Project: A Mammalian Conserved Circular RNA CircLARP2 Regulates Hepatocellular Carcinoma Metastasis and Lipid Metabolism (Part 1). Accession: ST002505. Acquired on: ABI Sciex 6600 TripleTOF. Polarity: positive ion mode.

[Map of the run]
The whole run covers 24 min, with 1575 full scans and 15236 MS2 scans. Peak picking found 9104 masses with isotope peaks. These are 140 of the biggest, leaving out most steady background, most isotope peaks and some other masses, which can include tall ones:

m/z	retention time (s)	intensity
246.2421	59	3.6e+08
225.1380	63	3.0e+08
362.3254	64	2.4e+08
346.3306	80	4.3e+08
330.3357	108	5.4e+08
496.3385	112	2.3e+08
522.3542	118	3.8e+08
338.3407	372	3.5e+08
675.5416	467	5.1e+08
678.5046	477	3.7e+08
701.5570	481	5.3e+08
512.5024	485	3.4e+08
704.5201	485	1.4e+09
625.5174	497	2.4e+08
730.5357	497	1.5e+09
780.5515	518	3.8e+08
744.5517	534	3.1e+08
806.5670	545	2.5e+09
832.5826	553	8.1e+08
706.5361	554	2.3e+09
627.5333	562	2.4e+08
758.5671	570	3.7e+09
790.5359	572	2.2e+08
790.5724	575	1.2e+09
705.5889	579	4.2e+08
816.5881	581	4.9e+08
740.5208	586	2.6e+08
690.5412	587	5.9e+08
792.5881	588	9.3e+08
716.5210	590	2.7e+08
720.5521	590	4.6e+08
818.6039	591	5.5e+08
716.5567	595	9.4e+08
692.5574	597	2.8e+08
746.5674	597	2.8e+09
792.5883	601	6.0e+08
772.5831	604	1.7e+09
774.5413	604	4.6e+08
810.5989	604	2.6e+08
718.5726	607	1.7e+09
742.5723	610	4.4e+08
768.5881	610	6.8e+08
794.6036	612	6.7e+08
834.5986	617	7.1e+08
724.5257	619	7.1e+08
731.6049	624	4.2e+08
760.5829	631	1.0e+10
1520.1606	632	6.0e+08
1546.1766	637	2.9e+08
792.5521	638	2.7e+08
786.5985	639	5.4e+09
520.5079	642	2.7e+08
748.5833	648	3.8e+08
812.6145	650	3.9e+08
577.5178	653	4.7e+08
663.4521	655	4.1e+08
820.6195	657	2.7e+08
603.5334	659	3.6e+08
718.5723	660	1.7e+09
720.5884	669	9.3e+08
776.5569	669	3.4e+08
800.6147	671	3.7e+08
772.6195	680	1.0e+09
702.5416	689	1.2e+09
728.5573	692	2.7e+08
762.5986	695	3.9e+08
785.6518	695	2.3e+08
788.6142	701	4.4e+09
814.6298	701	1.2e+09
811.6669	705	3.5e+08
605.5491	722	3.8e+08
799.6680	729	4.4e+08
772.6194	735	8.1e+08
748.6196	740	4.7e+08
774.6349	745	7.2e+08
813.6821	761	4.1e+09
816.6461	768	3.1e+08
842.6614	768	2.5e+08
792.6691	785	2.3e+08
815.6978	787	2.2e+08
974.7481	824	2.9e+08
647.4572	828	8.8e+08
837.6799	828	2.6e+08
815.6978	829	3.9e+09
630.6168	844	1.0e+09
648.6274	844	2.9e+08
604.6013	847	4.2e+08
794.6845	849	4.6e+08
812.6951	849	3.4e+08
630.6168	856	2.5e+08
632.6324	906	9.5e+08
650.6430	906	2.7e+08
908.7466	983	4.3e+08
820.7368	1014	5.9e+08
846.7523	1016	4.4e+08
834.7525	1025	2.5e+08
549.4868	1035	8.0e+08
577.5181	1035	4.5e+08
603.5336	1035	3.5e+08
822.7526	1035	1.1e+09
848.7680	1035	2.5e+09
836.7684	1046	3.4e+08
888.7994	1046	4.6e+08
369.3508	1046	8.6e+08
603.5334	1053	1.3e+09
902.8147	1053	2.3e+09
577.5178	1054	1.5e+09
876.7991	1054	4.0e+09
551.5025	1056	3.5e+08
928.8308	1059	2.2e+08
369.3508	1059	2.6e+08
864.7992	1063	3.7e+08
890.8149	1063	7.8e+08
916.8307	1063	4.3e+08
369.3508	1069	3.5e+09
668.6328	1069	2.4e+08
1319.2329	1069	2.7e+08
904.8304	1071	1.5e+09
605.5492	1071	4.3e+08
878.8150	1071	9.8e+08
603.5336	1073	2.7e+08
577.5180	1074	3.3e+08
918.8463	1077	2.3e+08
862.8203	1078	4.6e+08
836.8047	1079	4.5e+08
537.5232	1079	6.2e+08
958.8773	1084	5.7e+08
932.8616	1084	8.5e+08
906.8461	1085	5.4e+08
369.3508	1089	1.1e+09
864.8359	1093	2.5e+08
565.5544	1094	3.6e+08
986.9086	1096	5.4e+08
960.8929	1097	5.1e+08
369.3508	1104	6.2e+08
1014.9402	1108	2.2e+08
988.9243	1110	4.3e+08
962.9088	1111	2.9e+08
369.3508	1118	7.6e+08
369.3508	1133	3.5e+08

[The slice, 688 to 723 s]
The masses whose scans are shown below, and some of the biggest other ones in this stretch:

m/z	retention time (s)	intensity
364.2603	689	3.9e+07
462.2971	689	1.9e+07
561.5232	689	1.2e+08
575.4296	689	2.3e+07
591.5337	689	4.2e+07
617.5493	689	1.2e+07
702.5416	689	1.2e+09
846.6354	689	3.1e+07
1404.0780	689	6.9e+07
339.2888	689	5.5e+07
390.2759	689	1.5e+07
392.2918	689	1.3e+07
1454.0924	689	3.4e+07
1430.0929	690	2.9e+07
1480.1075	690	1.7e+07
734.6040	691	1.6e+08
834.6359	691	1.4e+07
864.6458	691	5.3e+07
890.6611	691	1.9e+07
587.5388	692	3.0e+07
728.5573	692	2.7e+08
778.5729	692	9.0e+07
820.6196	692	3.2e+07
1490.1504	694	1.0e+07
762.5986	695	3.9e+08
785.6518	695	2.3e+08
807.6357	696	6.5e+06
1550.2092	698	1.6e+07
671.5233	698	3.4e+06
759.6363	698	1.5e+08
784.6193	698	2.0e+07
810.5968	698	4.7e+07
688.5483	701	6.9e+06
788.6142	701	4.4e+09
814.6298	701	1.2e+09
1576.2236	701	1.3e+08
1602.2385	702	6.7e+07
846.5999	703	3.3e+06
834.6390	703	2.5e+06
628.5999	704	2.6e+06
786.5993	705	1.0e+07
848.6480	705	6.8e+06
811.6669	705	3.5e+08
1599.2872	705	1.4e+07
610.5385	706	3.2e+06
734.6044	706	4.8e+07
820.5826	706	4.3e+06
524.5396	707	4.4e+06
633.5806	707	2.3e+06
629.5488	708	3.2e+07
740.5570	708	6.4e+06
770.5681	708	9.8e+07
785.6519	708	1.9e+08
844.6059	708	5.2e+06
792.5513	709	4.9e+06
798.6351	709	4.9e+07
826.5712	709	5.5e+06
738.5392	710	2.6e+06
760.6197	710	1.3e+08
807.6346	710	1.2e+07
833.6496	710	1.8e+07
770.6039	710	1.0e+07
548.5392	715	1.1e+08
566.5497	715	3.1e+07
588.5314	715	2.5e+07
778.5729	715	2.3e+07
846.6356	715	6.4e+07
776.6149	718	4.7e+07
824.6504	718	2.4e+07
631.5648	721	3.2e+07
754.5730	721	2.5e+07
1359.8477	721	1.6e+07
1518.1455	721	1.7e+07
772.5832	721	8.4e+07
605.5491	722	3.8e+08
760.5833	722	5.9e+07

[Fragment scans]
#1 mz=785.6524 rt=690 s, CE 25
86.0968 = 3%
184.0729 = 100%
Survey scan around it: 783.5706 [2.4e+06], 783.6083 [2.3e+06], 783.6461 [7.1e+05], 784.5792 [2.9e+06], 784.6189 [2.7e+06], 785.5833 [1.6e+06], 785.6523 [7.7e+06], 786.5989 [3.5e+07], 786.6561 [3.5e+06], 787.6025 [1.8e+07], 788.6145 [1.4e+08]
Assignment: Lipid SM 40:2;O2 (C45H89N2O6P, [M+H]+); chains and positions are not fixed.
Peaks: 184.0729 C5H15NO4P+

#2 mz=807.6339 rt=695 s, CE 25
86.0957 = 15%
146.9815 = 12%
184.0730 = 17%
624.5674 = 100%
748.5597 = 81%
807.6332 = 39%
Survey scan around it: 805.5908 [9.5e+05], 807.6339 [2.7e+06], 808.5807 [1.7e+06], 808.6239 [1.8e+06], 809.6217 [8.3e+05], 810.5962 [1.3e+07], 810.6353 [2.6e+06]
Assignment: Comes out with scan 1, and the two masses fit one molecule, C45H89N2O6P, as [M+H]+ there and [M+Na]+ here. That would make the ion C45H89N2NaO6P+.

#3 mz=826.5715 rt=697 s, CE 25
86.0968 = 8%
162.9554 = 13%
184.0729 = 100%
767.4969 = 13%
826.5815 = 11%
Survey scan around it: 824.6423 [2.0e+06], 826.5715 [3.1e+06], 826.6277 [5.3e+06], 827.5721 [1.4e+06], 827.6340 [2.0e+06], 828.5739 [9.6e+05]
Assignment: Probably PC 36:1, C44H86NO8P, as [M+K]+. Another ion of the same compound would help confirm this. The spectrum may be mixed.
Peaks: 826.5815 C44H86KNO8P+ (precursor) | 162.9554 C2H5KO4P+ | 86.0968 C5H12N+

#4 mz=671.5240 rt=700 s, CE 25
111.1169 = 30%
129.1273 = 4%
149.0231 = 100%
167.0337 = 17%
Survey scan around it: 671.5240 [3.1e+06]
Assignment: Tentative formulas, best first: C42H71O6+ 0.79. If right, neutral C42H70O6, [M+H]+. If C42H71O6+: assigned product ions: 167.0337 C8H7O4+, 149.0231 C8H5O3+, 111.1169 C8H15+.

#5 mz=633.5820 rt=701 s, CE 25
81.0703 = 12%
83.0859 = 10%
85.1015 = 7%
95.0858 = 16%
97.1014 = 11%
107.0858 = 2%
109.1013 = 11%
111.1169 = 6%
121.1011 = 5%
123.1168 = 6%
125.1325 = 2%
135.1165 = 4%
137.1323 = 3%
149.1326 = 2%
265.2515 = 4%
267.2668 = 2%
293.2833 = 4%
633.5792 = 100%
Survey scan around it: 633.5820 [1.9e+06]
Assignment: Composition C41H77O4+; not identified further. Class: Glycerolipids.
Peaks: 633.5792 C41H77O4+ (precursor) | 293.2833 C20H37O+ | 149.1326 C11H17+ | 137.1323 C10H17+ | 135.1165 C10H15+ | 125.1325 C9H17+ | 123.1168 C9H15+ | 121.1011 C9H13+ | 111.1169 C8H15+ | 109.1013 C8H13+ | 107.0858 C8H11+ | 97.1014 C7H13+ | 95.0858 C7H11+ | 85.1015 C6H13+ | 83.0859 C6H11+ | 81.0703 C6H9+

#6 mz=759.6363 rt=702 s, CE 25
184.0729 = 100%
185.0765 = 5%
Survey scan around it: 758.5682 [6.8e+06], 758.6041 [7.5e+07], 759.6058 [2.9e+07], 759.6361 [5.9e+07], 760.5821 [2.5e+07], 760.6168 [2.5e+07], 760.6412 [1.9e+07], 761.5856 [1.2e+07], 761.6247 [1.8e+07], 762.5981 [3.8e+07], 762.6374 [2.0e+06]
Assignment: Lipid SM 38:1;O2 (C43H87N2O6P, [M+H]+); chains and positions are not fixed.
Peaks: 184.0729 C5H15NO4P+

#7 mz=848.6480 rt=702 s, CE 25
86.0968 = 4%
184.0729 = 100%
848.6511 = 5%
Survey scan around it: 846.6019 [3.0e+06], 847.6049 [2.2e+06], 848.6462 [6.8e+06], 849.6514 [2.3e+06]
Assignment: C50H91NO7P+; most likely C50H90NO7P as [M+H]+. No structure assigned. Class: Glycerophospholipids.
Peaks: 848.6511 C50H91NO7P+ (precursor) | 184.0729 C5H15NO4P+

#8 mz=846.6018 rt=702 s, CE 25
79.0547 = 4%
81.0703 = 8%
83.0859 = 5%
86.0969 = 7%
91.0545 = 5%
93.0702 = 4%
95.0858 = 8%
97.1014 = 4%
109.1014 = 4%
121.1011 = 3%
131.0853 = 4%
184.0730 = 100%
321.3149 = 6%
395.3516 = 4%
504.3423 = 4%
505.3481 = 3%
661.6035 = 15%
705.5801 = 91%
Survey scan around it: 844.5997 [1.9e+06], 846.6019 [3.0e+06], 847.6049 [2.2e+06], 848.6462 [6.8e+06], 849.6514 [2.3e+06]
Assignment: Composition C49H85NO8P+; not identified further. Class: Glycerophospholipids.
Peaks: 321.3149 C22H41O+ | 184.0730 C5H15NO4P+ | 131.0853 C10H11+ | 97.1014 C7H13+ | 95.0858 C7H11+ | 93.0702 C7H9+ | 91.0545 C7H7+ | 86.0969 C5H12N+ | 83.0859 C6H11+ | 81.0703 C6H9+

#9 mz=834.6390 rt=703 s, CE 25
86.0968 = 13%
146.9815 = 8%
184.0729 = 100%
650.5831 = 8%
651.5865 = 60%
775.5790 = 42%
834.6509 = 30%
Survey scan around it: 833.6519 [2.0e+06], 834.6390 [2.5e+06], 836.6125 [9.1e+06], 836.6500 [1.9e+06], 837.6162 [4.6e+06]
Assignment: C49H89NO7P+; most likely C49H88NO7P as [M+H]+. No structure assigned. A better scan would help confirm this.
Peaks: 184.0729 C5H15NO4P+ | 86.0968 C5H12N+

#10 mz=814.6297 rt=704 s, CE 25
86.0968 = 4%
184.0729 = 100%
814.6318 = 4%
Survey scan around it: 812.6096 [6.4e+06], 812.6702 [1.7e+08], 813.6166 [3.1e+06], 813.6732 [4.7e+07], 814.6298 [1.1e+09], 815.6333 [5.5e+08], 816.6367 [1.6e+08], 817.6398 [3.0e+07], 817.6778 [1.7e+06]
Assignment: C46H89NO8P+; most likely C46H88NO8P as [M+H]+. No structure assigned. Class: Glycerophospholipids.
Peaks: 814.6318 C46H89NO8P+ (precursor) | 184.0729 C5H15NO4P+

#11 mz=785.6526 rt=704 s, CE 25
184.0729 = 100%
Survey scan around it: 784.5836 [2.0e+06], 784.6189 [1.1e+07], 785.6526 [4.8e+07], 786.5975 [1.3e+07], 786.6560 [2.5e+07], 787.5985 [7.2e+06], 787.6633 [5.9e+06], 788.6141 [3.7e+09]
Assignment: Lipid SM 40:2;O2 (C45H89N2O6P, [M+H]+); chains and positions are not fixed.
Peaks: 184.0729 C5H15NO4P+

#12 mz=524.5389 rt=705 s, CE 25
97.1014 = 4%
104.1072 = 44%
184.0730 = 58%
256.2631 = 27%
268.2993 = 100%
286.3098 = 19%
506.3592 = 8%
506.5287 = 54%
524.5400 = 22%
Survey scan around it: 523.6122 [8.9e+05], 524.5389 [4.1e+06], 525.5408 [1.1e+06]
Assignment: Precursor loses H2O to 506.5287. Small ions: 104.1072 C5H14NO+. Often a marker: 104.1072 (choline); isomers are possible.

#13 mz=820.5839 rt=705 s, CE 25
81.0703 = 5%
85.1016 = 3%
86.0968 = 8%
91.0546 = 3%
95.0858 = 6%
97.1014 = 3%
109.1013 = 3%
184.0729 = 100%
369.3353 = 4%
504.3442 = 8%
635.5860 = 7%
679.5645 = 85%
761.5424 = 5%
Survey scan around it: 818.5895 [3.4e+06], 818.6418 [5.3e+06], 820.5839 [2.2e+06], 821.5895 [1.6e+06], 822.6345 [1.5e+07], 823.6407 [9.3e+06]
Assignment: Composition C47H83NO8P+; not identified further. Class: Glycerophospholipids.
Peaks: 504.3442 C26H51NO6P+ | 184.0729 C5H15NO4P+ | 95.0858 C7H11+ | 86.0968 C5H12N+ | 81.0703 C6H9+

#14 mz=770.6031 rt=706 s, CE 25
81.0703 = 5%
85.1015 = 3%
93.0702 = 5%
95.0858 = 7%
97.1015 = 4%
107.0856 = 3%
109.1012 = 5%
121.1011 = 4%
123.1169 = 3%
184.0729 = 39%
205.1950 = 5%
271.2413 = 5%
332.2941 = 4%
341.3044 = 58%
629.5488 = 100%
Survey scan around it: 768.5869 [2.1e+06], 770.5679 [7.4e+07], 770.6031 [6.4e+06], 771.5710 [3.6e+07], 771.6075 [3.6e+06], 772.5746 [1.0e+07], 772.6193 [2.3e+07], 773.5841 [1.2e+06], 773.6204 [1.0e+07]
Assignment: Best ion formula, uncertain: C44H85NO7P+. The spectrum may be mixed.

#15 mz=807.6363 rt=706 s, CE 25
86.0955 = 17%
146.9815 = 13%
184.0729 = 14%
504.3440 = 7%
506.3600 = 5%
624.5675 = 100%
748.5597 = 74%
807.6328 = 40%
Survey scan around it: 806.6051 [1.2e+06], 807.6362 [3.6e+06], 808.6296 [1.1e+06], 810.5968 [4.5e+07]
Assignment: Elutes with scan 11, and the two masses fit one molecule, C45H89N2O6P, as [M+H]+ there and [M+Na]+ here. So this ion is probably C45H89N2NaO6P+.

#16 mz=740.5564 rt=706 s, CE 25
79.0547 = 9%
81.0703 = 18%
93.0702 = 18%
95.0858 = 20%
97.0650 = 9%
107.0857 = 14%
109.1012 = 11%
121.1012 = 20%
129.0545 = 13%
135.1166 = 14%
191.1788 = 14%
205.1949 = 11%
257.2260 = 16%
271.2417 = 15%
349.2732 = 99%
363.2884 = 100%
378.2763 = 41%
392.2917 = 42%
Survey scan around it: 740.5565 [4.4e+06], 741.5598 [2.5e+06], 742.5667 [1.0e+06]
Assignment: Composition C42H79NO7P+; not identified further. Class: Glycerophospholipids.
Peaks: 392.2917 C20H43NO4P+ | 378.2763 C19H41NO4P+ | 349.2732 C22H37O3+ | 271.2417 C20H31+ | 257.2260 C19H29+ | 205.1949 C15H25+ | 191.1788 C14H23+ | 135.1166 C10H15+ | 129.0545 C6H9O3+ | 121.1012 C9H13+ | 109.1012 C8H13+ | 107.0857 C8H11+ | 97.0650 C6H9O+ | 95.0858 C7H11+ | 93.0702 C7H9+ | 81.0703 C6H9+ | 79.0547 C6H7+

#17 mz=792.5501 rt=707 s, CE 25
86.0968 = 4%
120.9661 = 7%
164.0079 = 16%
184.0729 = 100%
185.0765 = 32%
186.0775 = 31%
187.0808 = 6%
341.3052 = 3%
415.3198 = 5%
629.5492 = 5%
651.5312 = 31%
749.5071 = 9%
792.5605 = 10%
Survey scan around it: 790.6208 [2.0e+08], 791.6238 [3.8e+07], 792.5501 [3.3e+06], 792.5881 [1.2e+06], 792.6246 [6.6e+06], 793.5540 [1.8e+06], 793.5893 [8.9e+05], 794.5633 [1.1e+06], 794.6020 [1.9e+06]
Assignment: Composition C43H80NNaO8P+; not identified further. Class: Glycerophospholipids. Another ion of the same compound would help confirm this.
Peaks: 792.5605 C43H80NNaO8P+ (precursor) | 651.5312 C41H72NaO4+ | 164.0079 C2H8NNaO4P+ | 86.0968 C5H12N+

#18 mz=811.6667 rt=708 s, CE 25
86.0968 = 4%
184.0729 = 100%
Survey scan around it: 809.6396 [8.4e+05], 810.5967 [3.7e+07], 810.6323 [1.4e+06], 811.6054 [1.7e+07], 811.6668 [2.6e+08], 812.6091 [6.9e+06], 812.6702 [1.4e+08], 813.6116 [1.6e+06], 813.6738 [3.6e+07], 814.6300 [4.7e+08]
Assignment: Lipid SM 42:3;O2 (C47H91N2O6P, [M+H]+); chains and positions are not fixed.
Peaks: 184.0729 C5H15NO4P+

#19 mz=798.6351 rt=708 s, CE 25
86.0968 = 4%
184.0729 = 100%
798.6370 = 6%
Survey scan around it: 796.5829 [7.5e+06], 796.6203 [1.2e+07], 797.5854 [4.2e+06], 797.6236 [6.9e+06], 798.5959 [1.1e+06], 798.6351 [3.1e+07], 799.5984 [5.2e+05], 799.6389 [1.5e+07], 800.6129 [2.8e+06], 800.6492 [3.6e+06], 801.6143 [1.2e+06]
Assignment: C46H89NO7P+; most likely C46H88NO7P as [M+H]+. No structure assigned. Class: Glycerophospholipids.
Peaks: 798.6370 C46H89NO7P+ (precursor) | 184.0729 C5H15NO4P+

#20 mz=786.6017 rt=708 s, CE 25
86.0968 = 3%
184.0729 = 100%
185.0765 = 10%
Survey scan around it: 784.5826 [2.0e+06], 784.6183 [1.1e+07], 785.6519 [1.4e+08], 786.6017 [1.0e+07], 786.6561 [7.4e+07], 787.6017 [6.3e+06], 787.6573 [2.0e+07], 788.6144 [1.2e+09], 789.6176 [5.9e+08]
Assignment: Best ion formula, uncertain: C44H85NO8P+. A better scan would help confirm this. The spectrum may be mixed.
Peaks: 184.0729 C5H15NO4P+

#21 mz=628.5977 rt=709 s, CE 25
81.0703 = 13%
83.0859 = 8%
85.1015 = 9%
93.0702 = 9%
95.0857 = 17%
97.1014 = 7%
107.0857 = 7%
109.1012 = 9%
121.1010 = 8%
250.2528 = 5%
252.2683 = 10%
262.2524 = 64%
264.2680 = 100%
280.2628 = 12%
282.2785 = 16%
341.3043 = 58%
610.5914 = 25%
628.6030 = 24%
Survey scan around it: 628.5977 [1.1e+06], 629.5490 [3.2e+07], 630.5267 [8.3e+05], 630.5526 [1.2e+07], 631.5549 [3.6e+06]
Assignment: Small ions: 121.1010 C9H13+, 109.1012 C8H13+, 107.0857 C8H11+, 97.1014 C7H13+, 95.0857 C7H11+, 93.0702 C7H9+, 85.1015 C6H13+, 83.0859 C6H11+, 81.0703 C6H9+.

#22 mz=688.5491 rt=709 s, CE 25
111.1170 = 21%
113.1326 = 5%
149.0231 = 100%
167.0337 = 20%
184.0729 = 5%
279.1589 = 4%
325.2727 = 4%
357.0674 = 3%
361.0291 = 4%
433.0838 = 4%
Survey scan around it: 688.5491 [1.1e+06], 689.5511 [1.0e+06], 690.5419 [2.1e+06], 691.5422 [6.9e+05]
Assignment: Small ions: 149.0231 C8H5O3+, 111.1170 C8H15+. Often a marker: 149.0231 (phthalate); isomers are possible.

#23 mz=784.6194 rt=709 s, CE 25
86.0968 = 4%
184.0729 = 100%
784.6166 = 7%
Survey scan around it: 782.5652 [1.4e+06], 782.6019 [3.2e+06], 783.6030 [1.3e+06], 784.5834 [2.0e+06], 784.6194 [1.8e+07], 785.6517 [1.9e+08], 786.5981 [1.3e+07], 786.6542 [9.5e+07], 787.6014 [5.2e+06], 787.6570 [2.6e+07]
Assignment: Composition C45H87NO7P+; not identified further. Class: Glycerophospholipids.
Peaks: 784.6166 C45H87NO7P+ (precursor) | 184.0729 C5H15NO4P+

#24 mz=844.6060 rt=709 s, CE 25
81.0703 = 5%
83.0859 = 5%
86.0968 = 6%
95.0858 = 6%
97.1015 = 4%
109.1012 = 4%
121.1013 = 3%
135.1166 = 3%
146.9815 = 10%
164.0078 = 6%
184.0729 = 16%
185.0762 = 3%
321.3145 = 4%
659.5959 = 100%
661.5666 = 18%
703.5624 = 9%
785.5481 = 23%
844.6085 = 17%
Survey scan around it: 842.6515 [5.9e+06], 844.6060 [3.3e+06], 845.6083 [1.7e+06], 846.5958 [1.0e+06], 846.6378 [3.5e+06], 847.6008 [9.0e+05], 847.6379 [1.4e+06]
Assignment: C46H87NO10P+; most likely C46H86NO10P as [M+H]+. No structure assigned. Class: Glycerophospholipids.
Peaks: 844.6085 C46H87NO10P+ (precursor) | 703.5624 C40H80O7P+ | 661.5666 C41H75NO5+• | 659.5959 C43H79O4+ | 321.3145 C22H41O+ | 184.0729 C5H15NO4P+ | 109.1012 C8H13+ | 97.1015 C7H13+ | 95.0858 C7H11+ | 86.0968 C5H12N+ | 83.0859 C6H11+ | 81.0703 C6H9+

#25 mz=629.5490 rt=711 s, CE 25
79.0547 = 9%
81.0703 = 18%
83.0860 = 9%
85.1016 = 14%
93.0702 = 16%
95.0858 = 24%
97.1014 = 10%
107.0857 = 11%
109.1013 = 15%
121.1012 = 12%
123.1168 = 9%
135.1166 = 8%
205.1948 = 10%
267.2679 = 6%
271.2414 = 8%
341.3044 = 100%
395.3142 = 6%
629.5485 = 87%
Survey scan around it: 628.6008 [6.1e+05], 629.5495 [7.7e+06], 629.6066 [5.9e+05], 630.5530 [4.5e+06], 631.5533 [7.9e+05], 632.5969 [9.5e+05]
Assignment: Best ion formula, uncertain: C41H73O4+.
Peaks: 629.5485 C41H73O4+ (precursor) | 341.3044 C21H41O3+ | 271.2414 C20H31+ | 267.2679 C18H35O+ | 205.1948 C15H25+ | 135.1166 C10H15+ | 123.1168 C9H15+ | 121.1012 C9H13+ | 109.1013 C8H13+ | 107.0857 C8H11+ | 97.1014 C7H13+ | 95.0858 C7H11+ | 93.0702 C7H9+ | 85.1016 C6H13+ | 83.0860 C6H11+ | 81.0703 C6H9+ | 79.0547 C6H7+

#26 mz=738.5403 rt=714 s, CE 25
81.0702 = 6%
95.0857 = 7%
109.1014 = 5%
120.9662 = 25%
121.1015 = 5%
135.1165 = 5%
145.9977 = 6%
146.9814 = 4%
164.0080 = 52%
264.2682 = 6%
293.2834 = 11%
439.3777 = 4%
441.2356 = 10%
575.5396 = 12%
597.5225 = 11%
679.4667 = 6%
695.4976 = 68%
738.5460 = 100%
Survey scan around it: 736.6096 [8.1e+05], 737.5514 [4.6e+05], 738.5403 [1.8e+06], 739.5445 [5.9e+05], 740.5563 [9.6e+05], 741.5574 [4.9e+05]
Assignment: Composition C40H78NNaO7P+; not identified further. Class: Glycerophospholipids.
Peaks: 738.5460 C40H78NNaO7P+ (precursor) | 695.4976 C38H73NaO7P+ (C2H5N lost) | 679.4667 C37H69NaO7P+ (C3H9N lost) | 597.5225 C38H70NaO3+ | 439.3777 C27H51O4+ | 293.2834 C20H37O+ | 264.2682 C18H34N+ | 164.0080 C2H8NNaO4P+ | 146.9814 C2H5NaO4P+ | 145.9977 C2H6NNaO3P+ | 135.1165 C10H15+ | 121.1015 C9H13+ | 109.1014 C8H13+ | 95.0857 C7H11+ | 81.0702 C6H9+

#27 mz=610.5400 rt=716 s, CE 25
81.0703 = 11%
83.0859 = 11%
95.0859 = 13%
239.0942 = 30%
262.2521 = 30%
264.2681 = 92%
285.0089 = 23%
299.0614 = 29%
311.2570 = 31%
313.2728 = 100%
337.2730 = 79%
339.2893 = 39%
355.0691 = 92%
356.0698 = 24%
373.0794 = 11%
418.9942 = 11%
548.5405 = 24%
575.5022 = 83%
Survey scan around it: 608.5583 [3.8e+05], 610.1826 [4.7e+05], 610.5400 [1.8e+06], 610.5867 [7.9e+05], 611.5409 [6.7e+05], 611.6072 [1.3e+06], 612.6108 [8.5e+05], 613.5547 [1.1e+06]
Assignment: Composition C37H72NO5+; not identified further.

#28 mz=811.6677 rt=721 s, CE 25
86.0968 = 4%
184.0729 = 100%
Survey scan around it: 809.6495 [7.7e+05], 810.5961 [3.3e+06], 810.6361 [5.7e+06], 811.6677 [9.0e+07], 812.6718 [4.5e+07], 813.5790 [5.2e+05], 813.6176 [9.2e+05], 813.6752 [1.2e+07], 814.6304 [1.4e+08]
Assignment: Probably SM 42:3;O2, C47H91N2O6P, as [M+H]+.
Peaks: 184.0729 C5H15NO4P+

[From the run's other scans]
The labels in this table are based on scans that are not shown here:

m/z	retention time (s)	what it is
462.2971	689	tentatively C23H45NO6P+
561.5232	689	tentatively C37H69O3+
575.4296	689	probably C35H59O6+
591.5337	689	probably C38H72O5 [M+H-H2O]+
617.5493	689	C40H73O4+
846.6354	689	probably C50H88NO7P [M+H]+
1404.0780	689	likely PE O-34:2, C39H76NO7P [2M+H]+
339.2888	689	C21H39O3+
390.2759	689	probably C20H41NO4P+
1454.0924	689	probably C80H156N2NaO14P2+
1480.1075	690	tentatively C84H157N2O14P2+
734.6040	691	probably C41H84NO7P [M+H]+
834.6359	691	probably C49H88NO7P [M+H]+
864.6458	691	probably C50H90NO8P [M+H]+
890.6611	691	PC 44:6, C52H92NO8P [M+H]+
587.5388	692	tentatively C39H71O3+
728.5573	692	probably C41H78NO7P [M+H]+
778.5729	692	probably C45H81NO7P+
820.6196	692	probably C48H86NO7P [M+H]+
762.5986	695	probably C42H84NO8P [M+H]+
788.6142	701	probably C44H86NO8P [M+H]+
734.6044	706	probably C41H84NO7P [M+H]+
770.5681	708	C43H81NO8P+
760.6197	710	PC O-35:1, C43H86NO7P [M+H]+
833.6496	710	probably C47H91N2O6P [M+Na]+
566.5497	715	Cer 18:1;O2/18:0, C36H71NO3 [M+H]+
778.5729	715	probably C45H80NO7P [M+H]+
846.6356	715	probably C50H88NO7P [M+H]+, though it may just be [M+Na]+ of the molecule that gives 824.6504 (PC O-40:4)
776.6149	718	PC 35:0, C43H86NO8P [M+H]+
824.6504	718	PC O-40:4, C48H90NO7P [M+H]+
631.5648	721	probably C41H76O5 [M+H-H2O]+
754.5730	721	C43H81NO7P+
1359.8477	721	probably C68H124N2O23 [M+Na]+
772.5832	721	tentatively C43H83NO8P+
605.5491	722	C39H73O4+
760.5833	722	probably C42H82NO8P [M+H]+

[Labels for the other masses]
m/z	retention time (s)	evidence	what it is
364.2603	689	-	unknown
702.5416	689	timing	probably [M+H]+ of the molecule that gives 1404.0780 (likely PE O-34:2)
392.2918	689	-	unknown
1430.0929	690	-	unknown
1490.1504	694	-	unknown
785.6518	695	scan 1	SM 40:2;O2, C45H89N2O6P [M+H]+
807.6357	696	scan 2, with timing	probably [M+Na]+ of the molecule that gives 785.6518 (SM 40:2;O2)
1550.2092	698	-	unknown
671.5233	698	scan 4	unknown
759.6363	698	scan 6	SM 38:1;O2, C43H87N2O6P [M+H]+
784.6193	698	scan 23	C45H87NO7P+
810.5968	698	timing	probably [M+Na]+ of the molecule that gives 788.6142 (C44H86NO8P)
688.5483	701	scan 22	unknown
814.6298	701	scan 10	probably C46H88NO8P [M+H]+
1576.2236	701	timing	probably [2M+H]+ of the molecule that gives 788.6142 (C44H86NO8P)
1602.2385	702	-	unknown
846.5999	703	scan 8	C49H85NO8P+
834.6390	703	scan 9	probably C49H88NO7P [M+H]+
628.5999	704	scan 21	unknown
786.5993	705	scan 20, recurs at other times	tentatively C44H85NO8P+ (the spectrum may be mixed) (perhaps background, or a peak's tail)
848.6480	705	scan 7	probably C50H90NO7P [M+H]+
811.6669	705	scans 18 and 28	SM 42:3;O2, C47H91N2O6P [M+H]+
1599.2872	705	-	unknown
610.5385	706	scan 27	probably C37H72NO5+
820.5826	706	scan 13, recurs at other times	C47H83NO8P+ (perhaps background, or a peak's tail)
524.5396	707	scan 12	unknown
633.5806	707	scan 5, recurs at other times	C41H77O4+ (perhaps background, or a peak's tail)
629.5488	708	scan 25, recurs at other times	tentatively C41H73O4+ (perhaps background, or a peak's tail)
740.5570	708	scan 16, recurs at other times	C42H79NO7P+ (perhaps background, or a peak's tail)
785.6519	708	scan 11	SM 40:2;O2, C45H89N2O6P [M+H]+
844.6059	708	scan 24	probably C46H86NO10P [M+H]+
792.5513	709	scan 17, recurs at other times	probably C43H80NNaO8P+ (perhaps background, or a peak's tail)
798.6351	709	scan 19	probably C46H88NO7P [M+H]+
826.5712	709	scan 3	likely PC 36:1, C44H86NO8P [M+K]+ (the spectrum may be mixed)
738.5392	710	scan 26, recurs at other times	C40H78NNaO7P+ (perhaps background, or a peak's tail)
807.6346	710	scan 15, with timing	probably [M+Na]+ of the molecule that gives 785.6519 (SM 40:2;O2)
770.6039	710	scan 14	tentatively C44H85NO7P+ (the spectrum may be mixed)
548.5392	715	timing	probably [M+H-H2O]+ of the molecule that gives 566.5497 (Cer 18:1;O2/18:0)
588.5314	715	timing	probably [M+Na]+ of the molecule that gives 566.5497 (Cer 18:1;O2/18:0)
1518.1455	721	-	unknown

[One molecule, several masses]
- At 689 s, 2 masses probably come from one molecule, likely PE O-34:2 (C39H76NO7P): 1404.0780 [2M+H]+ and 702.5416 [M+H]+.
- At 695 s, 2 masses probably come from one molecule, SM 40:2;O2 (C45H89N2O6P): 785.6518 [M+H]+ and 807.6357 [M+Na]+.
- At 701 s, 3 masses probably come from one molecule, C44H86NO8P: 788.6142 [M+H]+, 810.5968 [M+Na]+ and 1576.2236 [2M+H]+.
- At 708 s, 2 masses probably come from one molecule, SM 40:2;O2 (C45H89N2O6P): 785.6519 [M+H]+ and 807.6346 [M+Na]+.
- At 715 s, 3 masses probably come from one molecule, Cer 18:1;O2/18:0 (C36H71NO3): 566.5497 [M+H]+, 588.5314 [M+Na]+ and 548.5392 [M+H-H2O]+.